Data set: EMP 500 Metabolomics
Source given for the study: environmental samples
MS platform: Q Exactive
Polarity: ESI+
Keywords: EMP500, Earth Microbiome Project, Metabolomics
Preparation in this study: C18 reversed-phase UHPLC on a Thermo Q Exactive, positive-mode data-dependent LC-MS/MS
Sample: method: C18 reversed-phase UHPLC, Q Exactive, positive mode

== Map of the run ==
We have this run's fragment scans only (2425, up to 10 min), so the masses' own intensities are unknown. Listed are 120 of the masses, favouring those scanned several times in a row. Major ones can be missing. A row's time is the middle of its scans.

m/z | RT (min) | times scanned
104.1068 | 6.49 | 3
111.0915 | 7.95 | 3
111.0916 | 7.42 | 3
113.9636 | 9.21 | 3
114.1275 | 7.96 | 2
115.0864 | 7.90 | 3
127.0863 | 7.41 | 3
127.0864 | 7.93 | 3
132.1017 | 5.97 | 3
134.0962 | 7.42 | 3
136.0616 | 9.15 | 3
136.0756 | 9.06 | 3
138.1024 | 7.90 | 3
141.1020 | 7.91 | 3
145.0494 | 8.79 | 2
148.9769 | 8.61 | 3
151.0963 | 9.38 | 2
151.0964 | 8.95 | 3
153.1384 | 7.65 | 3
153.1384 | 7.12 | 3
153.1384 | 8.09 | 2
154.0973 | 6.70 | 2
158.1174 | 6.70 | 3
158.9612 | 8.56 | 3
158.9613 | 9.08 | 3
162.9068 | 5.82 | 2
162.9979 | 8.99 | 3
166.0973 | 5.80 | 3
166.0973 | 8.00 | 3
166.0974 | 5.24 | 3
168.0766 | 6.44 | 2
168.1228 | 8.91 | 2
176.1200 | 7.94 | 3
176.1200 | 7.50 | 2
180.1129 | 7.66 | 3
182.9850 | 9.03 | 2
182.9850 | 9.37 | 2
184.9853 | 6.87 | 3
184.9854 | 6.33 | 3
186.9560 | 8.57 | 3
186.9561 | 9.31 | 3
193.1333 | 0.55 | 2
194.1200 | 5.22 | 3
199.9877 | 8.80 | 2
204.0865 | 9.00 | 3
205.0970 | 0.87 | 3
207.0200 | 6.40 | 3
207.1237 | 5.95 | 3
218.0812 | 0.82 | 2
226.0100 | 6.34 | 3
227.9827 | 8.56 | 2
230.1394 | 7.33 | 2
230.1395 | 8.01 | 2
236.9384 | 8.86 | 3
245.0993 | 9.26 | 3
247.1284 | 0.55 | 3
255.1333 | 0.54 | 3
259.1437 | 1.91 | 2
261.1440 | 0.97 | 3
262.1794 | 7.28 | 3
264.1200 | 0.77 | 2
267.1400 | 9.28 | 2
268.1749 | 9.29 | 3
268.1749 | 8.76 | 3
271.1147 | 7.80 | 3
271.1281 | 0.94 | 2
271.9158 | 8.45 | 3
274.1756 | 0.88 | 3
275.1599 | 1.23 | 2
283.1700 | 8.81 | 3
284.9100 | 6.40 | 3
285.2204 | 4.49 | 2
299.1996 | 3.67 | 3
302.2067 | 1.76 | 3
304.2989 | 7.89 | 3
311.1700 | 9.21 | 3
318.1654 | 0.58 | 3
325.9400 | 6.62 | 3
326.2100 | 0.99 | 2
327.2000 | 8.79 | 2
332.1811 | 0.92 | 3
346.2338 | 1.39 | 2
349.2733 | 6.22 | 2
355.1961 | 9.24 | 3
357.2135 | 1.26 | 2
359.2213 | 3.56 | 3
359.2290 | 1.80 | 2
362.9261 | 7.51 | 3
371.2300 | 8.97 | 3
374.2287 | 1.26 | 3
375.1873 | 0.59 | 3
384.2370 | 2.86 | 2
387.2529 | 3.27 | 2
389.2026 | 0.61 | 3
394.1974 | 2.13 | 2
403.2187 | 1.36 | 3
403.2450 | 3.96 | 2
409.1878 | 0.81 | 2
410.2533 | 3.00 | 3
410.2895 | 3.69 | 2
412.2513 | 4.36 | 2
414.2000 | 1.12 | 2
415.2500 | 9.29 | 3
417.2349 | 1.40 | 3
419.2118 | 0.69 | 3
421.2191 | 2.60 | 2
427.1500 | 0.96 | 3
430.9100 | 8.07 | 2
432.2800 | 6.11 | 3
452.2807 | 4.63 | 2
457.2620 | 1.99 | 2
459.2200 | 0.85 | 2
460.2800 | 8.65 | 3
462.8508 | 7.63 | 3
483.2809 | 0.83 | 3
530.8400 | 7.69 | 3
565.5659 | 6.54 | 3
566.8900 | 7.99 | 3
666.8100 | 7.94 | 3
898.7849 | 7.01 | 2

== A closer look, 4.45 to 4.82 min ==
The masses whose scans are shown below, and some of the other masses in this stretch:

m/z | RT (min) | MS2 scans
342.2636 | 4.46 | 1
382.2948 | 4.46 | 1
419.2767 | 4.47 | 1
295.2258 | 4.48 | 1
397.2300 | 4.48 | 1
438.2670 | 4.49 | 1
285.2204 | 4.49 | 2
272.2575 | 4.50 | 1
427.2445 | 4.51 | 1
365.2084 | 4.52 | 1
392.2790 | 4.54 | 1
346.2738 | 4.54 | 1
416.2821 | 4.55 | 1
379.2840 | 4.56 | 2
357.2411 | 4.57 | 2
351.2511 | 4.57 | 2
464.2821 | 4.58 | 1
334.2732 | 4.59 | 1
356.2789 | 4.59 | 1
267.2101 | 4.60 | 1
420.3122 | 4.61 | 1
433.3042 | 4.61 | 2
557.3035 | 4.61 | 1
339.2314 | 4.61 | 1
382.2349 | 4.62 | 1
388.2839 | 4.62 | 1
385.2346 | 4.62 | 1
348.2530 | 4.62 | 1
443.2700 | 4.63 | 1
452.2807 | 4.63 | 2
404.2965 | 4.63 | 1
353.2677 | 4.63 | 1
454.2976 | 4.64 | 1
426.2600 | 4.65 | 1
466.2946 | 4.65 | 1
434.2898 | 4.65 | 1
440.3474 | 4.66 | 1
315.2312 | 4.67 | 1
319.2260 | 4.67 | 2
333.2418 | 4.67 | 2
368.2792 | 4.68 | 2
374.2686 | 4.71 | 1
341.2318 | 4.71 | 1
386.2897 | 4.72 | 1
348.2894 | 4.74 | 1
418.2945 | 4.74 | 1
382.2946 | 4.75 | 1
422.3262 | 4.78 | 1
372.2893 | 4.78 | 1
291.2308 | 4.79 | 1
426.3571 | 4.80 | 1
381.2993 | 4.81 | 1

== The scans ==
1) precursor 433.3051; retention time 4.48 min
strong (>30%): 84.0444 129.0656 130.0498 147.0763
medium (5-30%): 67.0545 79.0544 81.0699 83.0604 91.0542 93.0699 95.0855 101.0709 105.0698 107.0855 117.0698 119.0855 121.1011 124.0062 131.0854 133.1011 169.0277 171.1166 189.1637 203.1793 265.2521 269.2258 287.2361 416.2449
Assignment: C25H41N2O4+; most likely C25H40N2O4 as [M+H]+. No structure assigned. Estimated probability 0.92.
Peak formulas, by exact mass: 67.0545 = C5H7+; 79.0544 = C6H7+; 81.0699 = C6H9+; 83.0604 = C4H7N2+; 84.0444 = C4H6NO+; 91.0542 = C7H7+; 93.0699 = C7H9+; 95.0855 = C7H11+; 101.0709 = C4H9N2O+; 105.0698 = C8H9+; 107.0855 = C8H11+; 117.0698 = C9H9+; 119.0855 = C9H11+; 121.1011 = C9H13+; 129.0656 = C5H9N2O2+; 130.0498 = C5H8NO3+; 131.0854 = C10H11+; 133.1011 = C10H13+; 147.0763 = C5H11N2O3+; 171.1166 = C13H15+; 189.1637 = C14H21+; 203.1793 = C15H23+; 265.2521 = C18H33O+ (C7H8N2O3 lost); 269.2258 = C20H29+ (C5H12N2O4 lost); 287.2361 = C20H31O+ (C5H10N2O3 lost)

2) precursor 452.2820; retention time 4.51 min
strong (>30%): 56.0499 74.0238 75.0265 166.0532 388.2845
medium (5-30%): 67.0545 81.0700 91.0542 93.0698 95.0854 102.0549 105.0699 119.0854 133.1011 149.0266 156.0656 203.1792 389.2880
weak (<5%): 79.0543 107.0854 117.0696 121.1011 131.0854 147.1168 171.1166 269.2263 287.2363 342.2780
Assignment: C25H42NO4S+; most likely C25H41NO4S as [M+H]+. No structure assigned. Estimated probability 0.94. Likely class: Carboxylic acids and derivatives.
Peak formulas, by exact mass: 56.0499 = C3H6N+; 67.0545 = C5H7+; 74.0238 = C2H4NO2+; 75.0265 = C3H7S+; 79.0543 = C6H7+; 81.0700 = C6H9+; 91.0542 = C7H7+; 93.0698 = C7H9+; 95.0854 = C7H11+; 102.0549 = C4H8NO2+; 105.0699 = C8H9+; 119.0854 = C9H11+; 121.1011 = C9H13+; 131.0854 = C10H11+; 133.1011 = C10H13+; 149.0266 = C5H9O3S+; 156.0656 = C7H10NO3+; 166.0532 = C5H12NO3S+; 203.1792 = C15H23+; 287.2363 = C20H31O+ (C5H11NO3S lost); 388.2845 = C24H38NO3+ (CH4OS lost)

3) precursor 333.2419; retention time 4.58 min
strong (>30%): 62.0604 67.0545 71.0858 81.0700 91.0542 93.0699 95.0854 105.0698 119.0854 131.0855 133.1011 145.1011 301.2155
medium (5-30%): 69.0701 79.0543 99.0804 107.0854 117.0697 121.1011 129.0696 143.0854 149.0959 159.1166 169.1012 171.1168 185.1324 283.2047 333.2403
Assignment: Composition C21H33O3+; not identified further. Estimated probability 1.00.
Peak formulas, by exact mass: 67.0545 = C5H7+; 69.0701 = C5H9+; 71.0858 = C5H11+; 79.0543 = C6H7+; 81.0700 = C6H9+; 91.0542 = C7H7+; 93.0699 = C7H9+; 95.0854 = C7H11+; 99.0804 = C6H11O+; 105.0698 = C8H9+; 107.0854 = C8H11+; 117.0697 = C9H9+; 119.0854 = C9H11+; 121.1011 = C9H13+; 129.0696 = C10H9+; 131.0855 = C10H11+; 133.1011 = C10H13+; 143.0854 = C11H11+ (C10H22O3 lost); 145.1011 = C11H13+ (C10H20O3 lost); 149.0959 = C10H13O+ (C11H20O2 lost); 159.1166 = C12H15+ (C9H18O3 lost); 169.1012 = C13H13+; 171.1168 = C13H15+ (C8H18O3 lost); 185.1324 = C14H17+ (C7H16O3 lost); 283.2047 = C20H27O+; 301.2155 = C20H29O2+ (CH4O lost); 333.2403 = C21H33O3+ precursor

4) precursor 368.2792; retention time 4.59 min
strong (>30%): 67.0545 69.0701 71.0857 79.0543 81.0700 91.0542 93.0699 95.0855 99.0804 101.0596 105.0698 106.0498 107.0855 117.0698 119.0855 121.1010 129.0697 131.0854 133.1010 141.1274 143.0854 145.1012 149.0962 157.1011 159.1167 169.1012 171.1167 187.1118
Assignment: Composition C21H38NO4+; not identified further. Estimated probability 0.99.
Peak formulas, by exact mass: 67.0545 = C5H7+; 69.0701 = C5H9+; 71.0857 = C5H11+; 79.0543 = C6H7+; 81.0700 = C6H9+; 91.0542 = C7H7+; 93.0699 = C7H9+; 95.0855 = C7H11+; 99.0804 = C6H11O+; 101.0596 = C5H9O2+; 105.0698 = C8H9+; 107.0855 = C8H11+; 117.0698 = C9H9+; 119.0855 = C9H11+; 121.1010 = C9H13+; 129.0697 = C10H9+; 131.0854 = C10H11+; 133.1010 = C10H13+; 141.1274 = C9H17O+; 143.0854 = C11H11+; 145.1012 = C11H13+; 149.0962 = C10H13O+; 157.1011 = C12H13+; 159.1167 = C12H15+; 169.1012 = C13H13+; 171.1167 = C13H15+; 187.1118 = C13H15O+

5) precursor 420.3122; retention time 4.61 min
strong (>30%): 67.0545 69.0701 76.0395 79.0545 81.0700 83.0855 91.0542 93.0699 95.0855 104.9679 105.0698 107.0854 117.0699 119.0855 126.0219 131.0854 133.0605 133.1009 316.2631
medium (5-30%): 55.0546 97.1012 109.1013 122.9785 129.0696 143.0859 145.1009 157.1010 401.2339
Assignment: Best ion formula, uncertain: C25H42NO4+. A better scan would help confirm this. Estimated probability 0.64.
Peak formulas, by exact mass: 55.0546 = C4H7+; 67.0545 = C5H7+; 69.0701 = C5H9+; 76.0395 = C2H6NO2+; 79.0545 = C6H7+; 81.0700 = C6H9+; 83.0855 = C6H11+; 91.0542 = C7H7+; 93.0699 = C7H9+; 95.0855 = C7H11+; 97.1012 = C7H13+; 105.0698 = C8H9+; 107.0854 = C8H11+; 109.1013 = C8H13+; 117.0699 = C9H9+; 119.0855 = C9H11+; 129.0696 = C10H9+; 131.0854 = C10H11+; 133.1009 = C10H13+; 143.0859 = C11H11+; 145.1009 = C11H13+; 157.1010 = C12H13+; 316.2631 = C21H34NO+ (C4H8O3 lost)

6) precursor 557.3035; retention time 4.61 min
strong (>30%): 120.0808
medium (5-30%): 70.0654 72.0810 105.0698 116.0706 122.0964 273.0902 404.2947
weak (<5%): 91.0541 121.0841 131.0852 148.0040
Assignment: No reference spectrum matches. Formula candidates: C31H45N2O5S+ 0.23. Small ions: 122.0964 C8H12N+, 120.0808 C8H10N+, 116.0706 C5H10NO2+, 105.0698 C8H9+, 72.0810 C4H10N+, 70.0654 C4H8N+. Possible markers: 120.0808 (phenylalanine immonium).

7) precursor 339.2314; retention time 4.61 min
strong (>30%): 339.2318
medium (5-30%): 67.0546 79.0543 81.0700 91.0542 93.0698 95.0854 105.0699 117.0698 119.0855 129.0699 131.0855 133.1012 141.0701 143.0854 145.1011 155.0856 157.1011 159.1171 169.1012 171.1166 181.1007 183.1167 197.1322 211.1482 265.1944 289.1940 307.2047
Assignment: Composition C23H31O2+; not identified further. Estimated probability 0.99.
Peak formulas, by exact mass: 67.0546 = C5H7+; 79.0543 = C6H7+; 81.0700 = C6H9+; 91.0542 = C7H7+; 93.0698 = C7H9+; 95.0854 = C7H11+; 105.0699 = C8H9+; 117.0698 = C9H9+; 119.0855 = C9H11+; 129.0699 = C10H9+; 131.0855 = C10H11+; 133.1012 = C10H13+; 141.0701 = C11H9+ (C12H22O2 lost); 143.0854 = C11H11+ (C12H20O2 lost); 145.1011 = C11H13+ (C12H18O2 lost); 155.0856 = C12H11+ (C11H20O2 lost); 157.1011 = C12H13+ (C11H18O2 lost); 159.1171 = C12H15+ (C11H16O2 lost); 169.1012 = C13H13+ (C10H18O2 lost); 171.1166 = C13H15+ (C10H16O2 lost); 181.1007 = C14H13+ (C9H18O2 lost); 183.1167 = C14H15+ (C9H16O2 lost); 197.1322 = C15H17+ (C8H14O2 lost); 211.1482 = C16H19+ (C7H12O2 lost); 265.1944 = C20H25+ (C3H6O2 lost); 289.1940 = C22H25+; 307.2047 = C22H27O+ (CH4O lost); 339.2318 = C23H31O2+ precursor

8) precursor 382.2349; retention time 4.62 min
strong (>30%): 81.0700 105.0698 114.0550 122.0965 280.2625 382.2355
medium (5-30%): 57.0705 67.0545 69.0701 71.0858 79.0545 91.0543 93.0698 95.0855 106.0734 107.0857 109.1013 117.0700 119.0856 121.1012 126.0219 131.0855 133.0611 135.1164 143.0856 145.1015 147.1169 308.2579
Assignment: Composition C22H33NNaO3+; not identified further. This ion alone may not settle the call. Estimated probability 0.95.
Peak formulas, by exact mass: 57.0705 = C4H9+; 67.0545 = C5H7+; 69.0701 = C5H9+; 71.0858 = C5H11+; 79.0545 = C6H7+; 81.0700 = C6H9+; 91.0543 = C7H7+; 93.0698 = C7H9+; 95.0855 = C7H11+; 105.0698 = C8H9+; 107.0857 = C8H11+; 109.1013 = C8H13+; 114.0550 = C5H8NO2+; 117.0700 = C9H9+; 119.0856 = C9H11+; 121.1012 = C9H13+; 122.0965 = C8H12N+; 131.0855 = C10H11+; 135.1164 = C10H15+; 143.0856 = C11H11+; 145.1015 = C11H13+; 147.1169 = C11H15+; 382.2355 = C22H33NNaO3+ precursor

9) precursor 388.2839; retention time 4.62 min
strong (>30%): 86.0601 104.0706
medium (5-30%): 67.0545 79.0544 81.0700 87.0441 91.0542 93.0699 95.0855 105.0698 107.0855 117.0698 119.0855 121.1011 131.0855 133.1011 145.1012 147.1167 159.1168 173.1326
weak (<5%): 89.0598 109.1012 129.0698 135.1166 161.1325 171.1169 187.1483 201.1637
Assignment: C24H38NO3+; most likely C24H37NO3 as [M+H]+. No structure assigned. Estimated probability 0.91. Likely class: Carboxylic acids and derivatives.
Peak formulas, by exact mass: 67.0545 = C5H7+; 79.0544 = C6H7+; 81.0700 = C6H9+; 86.0601 = C4H8NO+; 87.0441 = C4H7O2+; 91.0542 = C7H7+; 93.0699 = C7H9+; 95.0855 = C7H11+; 104.0706 = C4H10NO2+; 105.0698 = C8H9+; 107.0855 = C8H11+; 117.0698 = C9H9+; 119.0855 = C9H11+; 121.1011 = C9H13+; 129.0698 = C10H9+; 131.0855 = C10H11+; 133.1011 = C10H13+; 135.1166 = C10H15+; 145.1012 = C11H13+; 147.1167 = C11H15+; 159.1168 = C12H15+; 173.1326 = C13H17+; 201.1637 = C15H21+ (C9H17NO3 lost)

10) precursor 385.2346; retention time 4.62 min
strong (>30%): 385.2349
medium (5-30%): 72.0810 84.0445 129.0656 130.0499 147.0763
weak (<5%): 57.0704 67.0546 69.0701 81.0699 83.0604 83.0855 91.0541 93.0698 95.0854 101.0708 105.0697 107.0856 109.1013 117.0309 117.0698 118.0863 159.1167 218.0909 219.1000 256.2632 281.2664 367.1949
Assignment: Best ion formula, uncertain: C22H34NaO4+.

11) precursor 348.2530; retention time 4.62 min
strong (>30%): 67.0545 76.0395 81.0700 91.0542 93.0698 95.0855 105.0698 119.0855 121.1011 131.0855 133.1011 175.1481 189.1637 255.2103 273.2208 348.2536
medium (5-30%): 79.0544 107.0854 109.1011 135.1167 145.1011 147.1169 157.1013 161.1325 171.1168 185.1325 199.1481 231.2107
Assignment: Composition C21H34NO3+; not identified further. Estimated probability 0.98.
Peak formulas, by exact mass: 67.0545 = C5H7+; 76.0395 = C2H6NO2+; 79.0544 = C6H7+; 81.0700 = C6H9+; 91.0542 = C7H7+; 93.0698 = C7H9+; 95.0855 = C7H11+; 105.0698 = C8H9+; 107.0854 = C8H11+; 109.1011 = C8H13+; 119.0855 = C9H11+; 121.1011 = C9H13+; 131.0855 = C10H11+; 133.1011 = C10H13+; 135.1167 = C10H15+; 145.1011 = C11H13+; 147.1169 = C11H15+; 157.1013 = C12H13+ (C9H21NO3 lost); 161.1325 = C12H17+ (C9H17NO3 lost); 171.1168 = C13H15+ (C8H19NO3 lost); 175.1481 = C13H19+ (C8H15NO3 lost); 185.1325 = C14H17+ (C7H17NO3 lost); 189.1637 = C14H21+ (C7H13NO3 lost); 199.1481 = C15H19+ (C6H15NO3 lost); 231.2107 = C17H27+ (C4H7NO3 lost); 255.2103 = C19H27+ (C2H7NO3 lost); 273.2208 = C19H29O+ (C2H5NO2 lost); 348.2536 = C21H34NO3+ precursor

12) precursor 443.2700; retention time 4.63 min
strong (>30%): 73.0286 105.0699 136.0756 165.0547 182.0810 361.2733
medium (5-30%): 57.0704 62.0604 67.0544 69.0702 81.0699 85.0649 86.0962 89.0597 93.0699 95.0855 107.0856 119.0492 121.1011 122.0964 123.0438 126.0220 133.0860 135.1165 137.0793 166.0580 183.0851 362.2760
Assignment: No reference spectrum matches. No formula scored well. Small ions: 136.0756 C8H10NO+, 135.1165 C10H15+, 133.0860 C6H13O3+, 123.0438 C7H7O2+, 122.0964 C8H12N+, 121.1011 C9H13+, 107.0856 C8H11+, 105.0699 C8H9+, 95.0855 C7H11+, 93.0699 C7H9+, 89.0597 C4H9O2+, 86.0962 C5H12N+, 85.0649 C5H9O+, 81.0699 C6H9+, 73.0286 C3H5O2+, 69.0702 C5H9+, 67.0544 C5H7+, 62.0604 C2H8NO+, 57.0704 C4H9+. Possible markers: 136.0756 (tyrosine immonium), 89.0597 (polyethylene glycol unit).

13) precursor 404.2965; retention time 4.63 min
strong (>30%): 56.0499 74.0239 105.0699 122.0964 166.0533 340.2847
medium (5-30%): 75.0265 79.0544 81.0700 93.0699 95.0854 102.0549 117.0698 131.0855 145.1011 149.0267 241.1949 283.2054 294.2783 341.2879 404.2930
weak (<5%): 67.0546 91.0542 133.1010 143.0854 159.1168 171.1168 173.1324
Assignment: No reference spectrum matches. No formula scored well. Small ions: 145.1011 C11H13+, 131.0855 C10H11+, 122.0964 C8H12N+, 117.0698 C9H9+, 105.0699 C8H9+, 102.0549 C4H8NO2+, 95.0854 C7H11+, 93.0699 C7H9+, 81.0700 C6H9+, 79.0544 C6H7+, 74.0239 C2H4NO2+, 56.0499 C3H6N+.

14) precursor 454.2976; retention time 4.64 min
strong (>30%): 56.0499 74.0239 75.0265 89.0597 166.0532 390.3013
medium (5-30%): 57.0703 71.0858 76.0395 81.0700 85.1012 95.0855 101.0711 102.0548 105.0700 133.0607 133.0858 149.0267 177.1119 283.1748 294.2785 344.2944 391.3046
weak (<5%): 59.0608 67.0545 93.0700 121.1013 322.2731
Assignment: C25H44NO4S+; most likely C25H43NO4S as [M+H]+. No structure assigned. Estimated probability 0.91. Likely class: Carboxylic acids and derivatives.
Peak formulas, by exact mass: 56.0499 = C3H6N+; 57.0703 = C4H9+; 71.0858 = C5H11+; 74.0239 = C2H4NO2+; 75.0265 = C3H7S+; 76.0395 = C2H6NO2+; 81.0700 = C6H9+; 85.1012 = C6H13+; 93.0700 = C7H9+; 95.0855 = C7H11+; 102.0548 = C4H8NO2+; 105.0700 = C8H9+; 149.0267 = C5H9O3S+; 166.0532 = C5H12NO3S+; 294.2785 = C19H36NO+ (C6H8O3S lost); 322.2731 = C20H36NO2+ (C5H8O2S lost); 344.2944 = C23H38NO+ (C2H6O3S lost); 390.3013 = C24H40NO3+ (CH4OS lost)

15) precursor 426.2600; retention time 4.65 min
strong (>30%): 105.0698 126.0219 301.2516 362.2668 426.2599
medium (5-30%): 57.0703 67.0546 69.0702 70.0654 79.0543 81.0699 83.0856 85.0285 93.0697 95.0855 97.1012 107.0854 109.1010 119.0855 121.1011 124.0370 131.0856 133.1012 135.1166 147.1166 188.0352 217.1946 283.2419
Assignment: Best ion formula, uncertain: C24H37NNaO4+. This ion alone may not settle the call. Estimated probability 0.56.
Peak formulas, by exact mass: 57.0703 = C4H9+; 67.0546 = C5H7+; 69.0702 = C5H9+; 70.0654 = C4H8N+; 79.0543 = C6H7+; 81.0699 = C6H9+; 83.0856 = C6H11+; 85.0285 = C4H5O2+; 93.0697 = C7H9+; 95.0855 = C7H11+; 97.1012 = C7H13+; 105.0698 = C8H9+; 107.0854 = C8H11+; 109.1010 = C8H13+; 119.0855 = C9H11+; 121.1011 = C9H13+; 124.0370 = C4H7NNaO2+; 131.0856 = C10H11+; 133.1012 = C10H13+; 135.1166 = C10H15+; 147.1166 = C11H15+; 217.1946 = C16H25+; 283.2419 = C21H31+ (C3H6NNaO4 lost); 301.2516 = C21H33O+ (C3H4NNaO3 lost); 426.2599 = C24H37NNaO4+ precursor

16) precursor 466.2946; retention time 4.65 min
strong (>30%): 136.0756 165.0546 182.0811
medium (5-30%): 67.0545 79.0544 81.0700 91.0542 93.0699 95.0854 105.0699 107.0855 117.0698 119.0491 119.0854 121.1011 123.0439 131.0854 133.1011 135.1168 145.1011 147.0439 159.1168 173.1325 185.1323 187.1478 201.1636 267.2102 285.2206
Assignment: FA 20:5 amide of tyrosine, C29H39NO4, [M+H]+ (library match).
Peak formulas, by exact mass: 79.0544 = C6H7+; 81.0700 = C6H9+; 91.0542 = C7H7+; 93.0699 = C7H9+; 95.0854 = C7H11+; 105.0699 = C8H9+; 107.0855 = C8H11+; 117.0698 = C9H9+; 119.0491 = C8H7O+; 119.0854 = C9H11+; 121.1011 = C9H13+; 123.0439 = C7H7O2+; 131.0854 = C10H11+; 133.1011 = C10H13+; 135.1168 = C10H15+; 136.0756 = C8H10NO+; 145.1011 = C11H13+; 147.0439 = C9H7O2+; 159.1168 = C12H15+; 165.0546 = C9H9O3+; 173.1325 = C13H17+; 182.0811 = C9H12NO3+; 185.1323 = C14H17+; 187.1478 = C14H19+; 201.1636 = C15H21+; 267.2102 = C20H27+ (C9H13NO4 lost); 285.2206 = C20H29O+ (C9H11NO3 lost)

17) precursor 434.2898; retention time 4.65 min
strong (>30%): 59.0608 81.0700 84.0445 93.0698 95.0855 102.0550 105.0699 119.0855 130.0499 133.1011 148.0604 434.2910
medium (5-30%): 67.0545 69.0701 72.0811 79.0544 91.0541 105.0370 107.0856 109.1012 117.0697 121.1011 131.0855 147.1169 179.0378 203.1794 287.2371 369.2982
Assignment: Likely the lipid FA 20:4 amide of glutamic acid (C25H39NO5, [M+H]+). Estimated probability 0.77.
Peak formulas, by exact mass: 67.0545 = C5H7+; 69.0701 = C5H9+; 72.0811 = C4H10N+; 79.0544 = C6H7+; 81.0700 = C6H9+; 84.0445 = C4H6NO+; 91.0541 = C7H7+; 93.0698 = C7H9+; 95.0855 = C7H11+; 102.0550 = C4H8NO2+; 105.0699 = C8H9+; 107.0856 = C8H11+; 109.1012 = C8H13+; 117.0697 = C9H9+; 119.0855 = C9H11+; 121.1011 = C9H13+; 130.0499 = C5H8NO3+; 131.0855 = C10H11+; 133.1011 = C10H13+; 147.1169 = C11H15+; 148.0604 = C5H10NO4+; 203.1794 = C15H23+; 287.2371 = C20H31O+ (C5H9NO4 lost); 434.2910 = C25H40NO5+ precursor

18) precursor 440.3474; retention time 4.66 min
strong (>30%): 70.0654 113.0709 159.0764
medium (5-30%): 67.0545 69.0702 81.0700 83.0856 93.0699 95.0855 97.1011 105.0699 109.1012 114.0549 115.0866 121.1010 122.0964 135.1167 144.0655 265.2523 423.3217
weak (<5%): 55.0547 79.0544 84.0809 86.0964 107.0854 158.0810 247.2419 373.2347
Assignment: C24H45N3O4, [M+H]+: FA 18:1 amide of citrulline or an isomer (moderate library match). Compound class: N-acyl amide.
Peak formulas, by exact mass: 55.0547 = C4H7+; 67.0545 = C5H7+; 69.0702 = C5H9+; 70.0654 = C4H8N+; 79.0544 = C6H7+; 81.0700 = C6H9+; 83.0856 = C6H11+; 93.0699 = C7H9+; 95.0855 = C7H11+; 97.1011 = C7H13+; 107.0854 = C8H11+; 109.1012 = C8H13+; 113.0709 = C5H9N2O+; 114.0549 = C5H8NO2+; 115.0866 = C5H11N2O+; 121.1010 = C9H13+; 135.1167 = C10H15+; 159.0764 = C6H11N2O3+; 247.2419 = C18H31+ (C6H15N3O4 lost)

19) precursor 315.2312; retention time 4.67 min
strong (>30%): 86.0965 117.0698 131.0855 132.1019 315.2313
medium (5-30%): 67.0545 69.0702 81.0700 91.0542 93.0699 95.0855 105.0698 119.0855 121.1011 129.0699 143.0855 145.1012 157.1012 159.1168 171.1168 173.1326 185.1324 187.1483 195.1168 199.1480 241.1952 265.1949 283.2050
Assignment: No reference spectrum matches. No formula scored well. Precursor loses CH4O to 283.2050. Small ions: 173.1326 C13H17+, 171.1168 C13H15+, 159.1168 C12H15+, 157.1012 C12H13+, 145.1012 C11H13+, 143.0855 C11H11+, 131.0855 C10H11+, 129.0699 C10H9+, 121.1011 C9H13+, 119.0855 C9H11+, 117.0698 C9H9+, 105.0698 C8H9+, 95.0855 C7H11+, 93.0699 C7H9+, 91.0542 C7H7+, 86.0965 C5H12N+, 81.0700 C6H9+, 69.0702 C5H9+, 67.0545 C5H7+. Possible markers: 91.0542 (benzyl or tropylium), 86.0965 (leucine or isoleucine immonium).

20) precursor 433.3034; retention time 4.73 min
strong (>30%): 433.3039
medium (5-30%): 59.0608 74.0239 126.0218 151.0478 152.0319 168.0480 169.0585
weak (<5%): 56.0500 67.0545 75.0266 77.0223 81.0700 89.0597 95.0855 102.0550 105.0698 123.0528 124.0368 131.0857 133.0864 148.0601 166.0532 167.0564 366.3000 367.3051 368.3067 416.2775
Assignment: Likely the lipid FA 18:1 amide of glutamine (C23H42N2O4, [M+Na]+). Estimated probability 0.72.
Peak formulas, by exact mass: 56.0500 = C3H6N+; 59.0608 = C2H7N2+; 67.0545 = C5H7+; 74.0239 = C2H4NO2+; 81.0700 = C6H9+; 95.0855 = C7H11+; 102.0550 = C4H8NO2+; 105.0698 = C8H9+; 123.0528 = C4H8N2NaO+; 124.0368 = C4H7NNaO2+; 131.0857 = C10H11+; 148.0601 = C5H10NO4+; 151.0478 = C5H8N2NaO2+; 152.0319 = C5H7NNaO3+; 169.0585 = C5H10N2NaO3+; 366.3000 = C22H40NO3+ (CH2NNaO lost); 416.2775 = C23H39NNaO4+ (NH3 lost); 433.3039 = C23H42N2NaO4+ precursor

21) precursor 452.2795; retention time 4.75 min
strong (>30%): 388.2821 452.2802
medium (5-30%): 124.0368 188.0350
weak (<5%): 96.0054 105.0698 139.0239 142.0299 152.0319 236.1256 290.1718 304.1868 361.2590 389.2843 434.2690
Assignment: C23H43NNaO4S+; most likely C23H43NO4S as [M+Na]+. No structure assigned. Estimated probability 0.94. Likely class: Carboxylic acids and derivatives.
Peak formulas, by exact mass: 96.0054 = C2H3NNaO2+; 124.0368 = C4H7NNaO2+; 152.0319 = C5H7NNaO3+; 290.1718 = C15H25NNaO3+ (C8H18OS lost); 388.2821 = C22H39NNaO3+ (CH4OS lost); 452.2802 = C23H43NNaO4S+ precursor

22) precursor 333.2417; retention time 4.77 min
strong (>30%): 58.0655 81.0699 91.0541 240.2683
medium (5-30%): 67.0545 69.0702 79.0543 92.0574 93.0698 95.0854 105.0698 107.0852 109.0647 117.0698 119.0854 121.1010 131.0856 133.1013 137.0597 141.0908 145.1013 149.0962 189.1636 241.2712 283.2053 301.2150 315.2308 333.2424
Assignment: Composition C21H33O3+; not identified further. A better scan would help confirm this. Estimated probability 0.98.
Peak formulas, by exact mass: 67.0545 = C5H7+; 69.0702 = C5H9+; 79.0543 = C6H7+; 81.0699 = C6H9+; 91.0541 = C7H7+; 93.0698 = C7H9+; 95.0854 = C7H11+; 105.0698 = C8H9+; 107.0852 = C8H11+; 109.0647 = C7H9O+; 117.0698 = C9H9+; 119.0854 = C9H11+; 121.1010 = C9H13+; 131.0856 = C10H11+; 133.1013 = C10H13+; 137.0597 = C8H9O2+ (C13H24O lost); 141.0908 = C8H13O2+ (C13H20O lost); 145.1013 = C11H13+ (C10H20O3 lost); 149.0962 = C10H13O+ (C11H20O2 lost); 189.1636 = C14H21+ (C7H12O3 lost); 283.2053 = C20H27O+; 301.2150 = C20H29O2+ (CH4O lost); 315.2308 = C21H31O2+ (H2O lost); 333.2424 = C21H33O3+ precursor

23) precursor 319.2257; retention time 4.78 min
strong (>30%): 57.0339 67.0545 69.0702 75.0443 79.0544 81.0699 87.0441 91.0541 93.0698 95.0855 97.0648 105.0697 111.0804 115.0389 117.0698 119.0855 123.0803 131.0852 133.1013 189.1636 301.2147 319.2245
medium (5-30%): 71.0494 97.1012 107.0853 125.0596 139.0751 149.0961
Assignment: C20H31O3+; most likely C20H30O3 as [M+H]+. No structure assigned. Estimated probability 0.74.
Peak formulas, by exact mass: 57.0339 = C3H5O+; 67.0545 = C5H7+; 69.0702 = C5H9+; 71.0494 = C4H7O+; 75.0443 = C3H7O2+; 79.0544 = C6H7+; 81.0699 = C6H9+; 87.0441 = C4H7O2+; 91.0541 = C7H7+; 93.0698 = C7H9+; 95.0855 = C7H11+; 97.0648 = C6H9O+; 97.1012 = C7H13+; 105.0697 = C8H9+; 107.0853 = C8H11+; 111.0804 = C7H11O+; 115.0389 = C5H7O3+; 117.0698 = C9H9+; 119.0855 = C9H11+; 123.0803 = C8H11O+ (C12H20O2 lost); 125.0596 = C7H9O2+ (C13H22O lost); 131.0852 = C10H11+ (C10H20O3 lost); 133.1013 = C10H13+ (C10H18O3 lost); 139.0751 = C8H11O2+ (C12H20O lost); 149.0961 = C10H13O+ (C10H18O2 lost); 189.1636 = C14H21+ (C6H10O3 lost); 319.2245 = C20H31O3+ precursor

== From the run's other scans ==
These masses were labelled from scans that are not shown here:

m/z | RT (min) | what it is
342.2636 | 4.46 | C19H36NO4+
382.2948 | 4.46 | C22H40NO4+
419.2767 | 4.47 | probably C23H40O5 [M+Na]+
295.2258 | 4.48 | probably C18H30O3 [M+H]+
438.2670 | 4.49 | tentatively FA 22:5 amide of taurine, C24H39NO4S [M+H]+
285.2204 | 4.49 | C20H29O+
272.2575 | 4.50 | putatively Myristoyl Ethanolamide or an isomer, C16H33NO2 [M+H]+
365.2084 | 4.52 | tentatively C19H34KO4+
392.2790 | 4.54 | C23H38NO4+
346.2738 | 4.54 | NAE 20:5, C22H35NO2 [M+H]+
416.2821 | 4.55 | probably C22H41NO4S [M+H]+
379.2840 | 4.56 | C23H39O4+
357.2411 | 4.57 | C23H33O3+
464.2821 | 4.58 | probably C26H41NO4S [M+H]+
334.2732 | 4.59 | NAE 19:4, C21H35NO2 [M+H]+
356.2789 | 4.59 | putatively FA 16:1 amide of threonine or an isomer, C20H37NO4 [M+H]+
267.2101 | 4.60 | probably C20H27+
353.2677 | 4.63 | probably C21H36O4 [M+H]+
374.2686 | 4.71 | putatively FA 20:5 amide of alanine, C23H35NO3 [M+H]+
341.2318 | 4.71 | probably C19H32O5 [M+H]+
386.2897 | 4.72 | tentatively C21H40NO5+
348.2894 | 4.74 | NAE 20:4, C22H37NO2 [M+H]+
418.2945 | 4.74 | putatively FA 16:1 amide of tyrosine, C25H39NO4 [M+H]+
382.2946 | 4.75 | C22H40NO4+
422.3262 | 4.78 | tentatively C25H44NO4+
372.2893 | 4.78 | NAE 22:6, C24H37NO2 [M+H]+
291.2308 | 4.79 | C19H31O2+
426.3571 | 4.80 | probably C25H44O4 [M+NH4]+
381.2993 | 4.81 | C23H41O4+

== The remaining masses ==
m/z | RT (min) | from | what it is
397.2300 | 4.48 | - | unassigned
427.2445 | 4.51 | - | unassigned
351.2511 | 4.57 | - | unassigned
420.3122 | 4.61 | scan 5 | tentatively C25H42NO4+
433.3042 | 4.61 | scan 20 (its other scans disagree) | likely FA 18:1 amide of glutamine, C23H42N2O4 [M+Na]+
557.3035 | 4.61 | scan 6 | unassigned
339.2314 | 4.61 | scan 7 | C23H31O2+
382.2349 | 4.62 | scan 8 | probably C22H33NNaO3+
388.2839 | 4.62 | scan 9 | probably C24H37NO3 [M+H]+
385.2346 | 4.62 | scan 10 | tentatively C22H34NaO4+
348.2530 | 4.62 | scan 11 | C21H34NO3+
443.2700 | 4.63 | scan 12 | unassigned
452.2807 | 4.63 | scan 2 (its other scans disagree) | probably C25H41NO4S [M+H]+
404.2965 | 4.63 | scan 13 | unassigned
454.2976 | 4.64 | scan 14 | probably C25H43NO4S [M+H]+
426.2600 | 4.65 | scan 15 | tentatively C24H37NNaO4+
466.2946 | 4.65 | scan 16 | putatively FA 20:5 amide of tyrosine, C29H39NO4 [M+H]+
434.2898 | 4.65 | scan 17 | likely FA 20:4 amide of glutamic acid, C25H39NO5 [M+H]+
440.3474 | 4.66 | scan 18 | tentatively FA 18:1 amide of citrulline or an isomer, C24H45N3O4 [M+H]+
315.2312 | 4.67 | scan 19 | unassigned
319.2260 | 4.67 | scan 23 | probably C20H30O3 [M+H]+
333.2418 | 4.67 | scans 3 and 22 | C21H33O3+
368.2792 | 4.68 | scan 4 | C21H38NO4+